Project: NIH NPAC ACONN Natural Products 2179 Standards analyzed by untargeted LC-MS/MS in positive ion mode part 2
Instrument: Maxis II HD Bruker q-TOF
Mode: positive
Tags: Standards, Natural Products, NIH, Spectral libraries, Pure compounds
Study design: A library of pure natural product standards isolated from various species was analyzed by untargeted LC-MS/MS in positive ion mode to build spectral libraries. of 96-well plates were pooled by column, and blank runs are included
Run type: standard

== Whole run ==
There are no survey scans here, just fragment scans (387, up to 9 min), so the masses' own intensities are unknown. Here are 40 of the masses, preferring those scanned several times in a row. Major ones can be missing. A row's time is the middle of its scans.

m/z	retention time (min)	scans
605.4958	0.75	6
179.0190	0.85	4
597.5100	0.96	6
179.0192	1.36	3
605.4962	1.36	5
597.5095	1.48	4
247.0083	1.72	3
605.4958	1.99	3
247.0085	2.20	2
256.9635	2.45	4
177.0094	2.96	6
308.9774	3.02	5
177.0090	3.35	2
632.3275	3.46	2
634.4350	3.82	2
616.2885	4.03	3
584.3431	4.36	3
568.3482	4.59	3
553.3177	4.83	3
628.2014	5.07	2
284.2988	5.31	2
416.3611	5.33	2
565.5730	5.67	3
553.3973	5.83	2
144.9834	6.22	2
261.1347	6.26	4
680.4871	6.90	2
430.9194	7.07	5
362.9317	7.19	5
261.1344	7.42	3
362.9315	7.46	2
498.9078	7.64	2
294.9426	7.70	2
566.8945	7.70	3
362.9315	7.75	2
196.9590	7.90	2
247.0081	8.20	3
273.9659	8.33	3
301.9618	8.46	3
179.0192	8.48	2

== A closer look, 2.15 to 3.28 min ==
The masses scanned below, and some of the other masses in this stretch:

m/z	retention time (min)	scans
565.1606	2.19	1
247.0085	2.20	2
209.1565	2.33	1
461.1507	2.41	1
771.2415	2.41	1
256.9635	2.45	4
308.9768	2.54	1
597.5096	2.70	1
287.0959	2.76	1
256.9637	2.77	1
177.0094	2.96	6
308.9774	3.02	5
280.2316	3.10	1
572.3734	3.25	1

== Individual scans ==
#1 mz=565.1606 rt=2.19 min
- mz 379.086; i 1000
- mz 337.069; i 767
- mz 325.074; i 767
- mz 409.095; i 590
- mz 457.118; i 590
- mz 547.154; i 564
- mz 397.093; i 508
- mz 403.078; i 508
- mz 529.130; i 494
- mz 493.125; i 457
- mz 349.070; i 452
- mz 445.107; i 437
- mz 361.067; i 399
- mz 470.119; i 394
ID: C26H29O14+; most likely C26H28O14 as [M+H]+. No structure assigned. (p = 1.00) Class: Flavonoids.

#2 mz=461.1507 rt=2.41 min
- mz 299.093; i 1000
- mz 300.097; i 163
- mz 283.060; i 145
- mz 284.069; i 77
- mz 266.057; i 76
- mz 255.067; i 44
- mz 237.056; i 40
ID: C23H25O10+; most likely C23H24O10 as [M+H]+. No structure assigned. (p = 0.92). Class: Isoflavonoids.
Chance of each structure for C23H24O10 [M+H]+:
6,4'-Dimethoxyisoflavone-7-glucoside, COc1ccc(-c2coc3cc(OC4OC(CO)C(O)C(O)C4O)c(OC)cc3c2=O)cc1 10%
other 90%

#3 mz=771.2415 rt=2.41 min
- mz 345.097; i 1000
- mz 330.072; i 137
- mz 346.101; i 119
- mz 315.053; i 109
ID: C34H43O20+; most likely C34H42O20 as [M+H]+. No structure assigned. (p = 0.98)

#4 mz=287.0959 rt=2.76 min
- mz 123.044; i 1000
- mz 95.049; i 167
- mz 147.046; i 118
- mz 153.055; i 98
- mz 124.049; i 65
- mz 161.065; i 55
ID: C16H15O5+; most likely C16H14O5 as [M+H]+. No structure assigned. (p = 0.97). Class: Isoflavonoids.
Chance of each structure for C16H14O5 [M+H]+:
Melilitocarpan B, COc1ccc2c(c1O)OCC1c3ccc(O)cc3OC21 13%
Nissicarpin, COc1cc(O)c2c(c1)OC1c3ccc(O)cc3OCC21 4%
COc1cc(O)c2c(c1)OCC1c3ccc(O)cc3OC21 3%
other 80%

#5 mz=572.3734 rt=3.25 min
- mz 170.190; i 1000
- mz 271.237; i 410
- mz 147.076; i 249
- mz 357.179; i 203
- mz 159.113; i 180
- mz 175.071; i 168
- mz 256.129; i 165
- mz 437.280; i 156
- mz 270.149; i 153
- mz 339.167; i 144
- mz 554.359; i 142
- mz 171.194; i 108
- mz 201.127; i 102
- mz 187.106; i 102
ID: C27H50N5O8+; most likely C27H49N5O8 as [M+H]+. No structure assigned. (p = 0.93)

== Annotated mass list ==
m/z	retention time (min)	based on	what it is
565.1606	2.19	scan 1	probably C26H28O14 [M+H]+
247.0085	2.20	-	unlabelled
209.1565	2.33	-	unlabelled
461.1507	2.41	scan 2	probably C23H24O10 [M+H]+
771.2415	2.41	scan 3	probably C34H42O20 [M+H]+
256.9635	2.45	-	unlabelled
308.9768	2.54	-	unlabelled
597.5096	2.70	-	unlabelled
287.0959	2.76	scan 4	probably C16H14O5 [M+H]+
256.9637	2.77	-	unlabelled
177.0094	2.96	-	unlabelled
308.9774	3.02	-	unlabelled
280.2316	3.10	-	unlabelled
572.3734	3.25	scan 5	probably C27H49N5O8 [M+H]+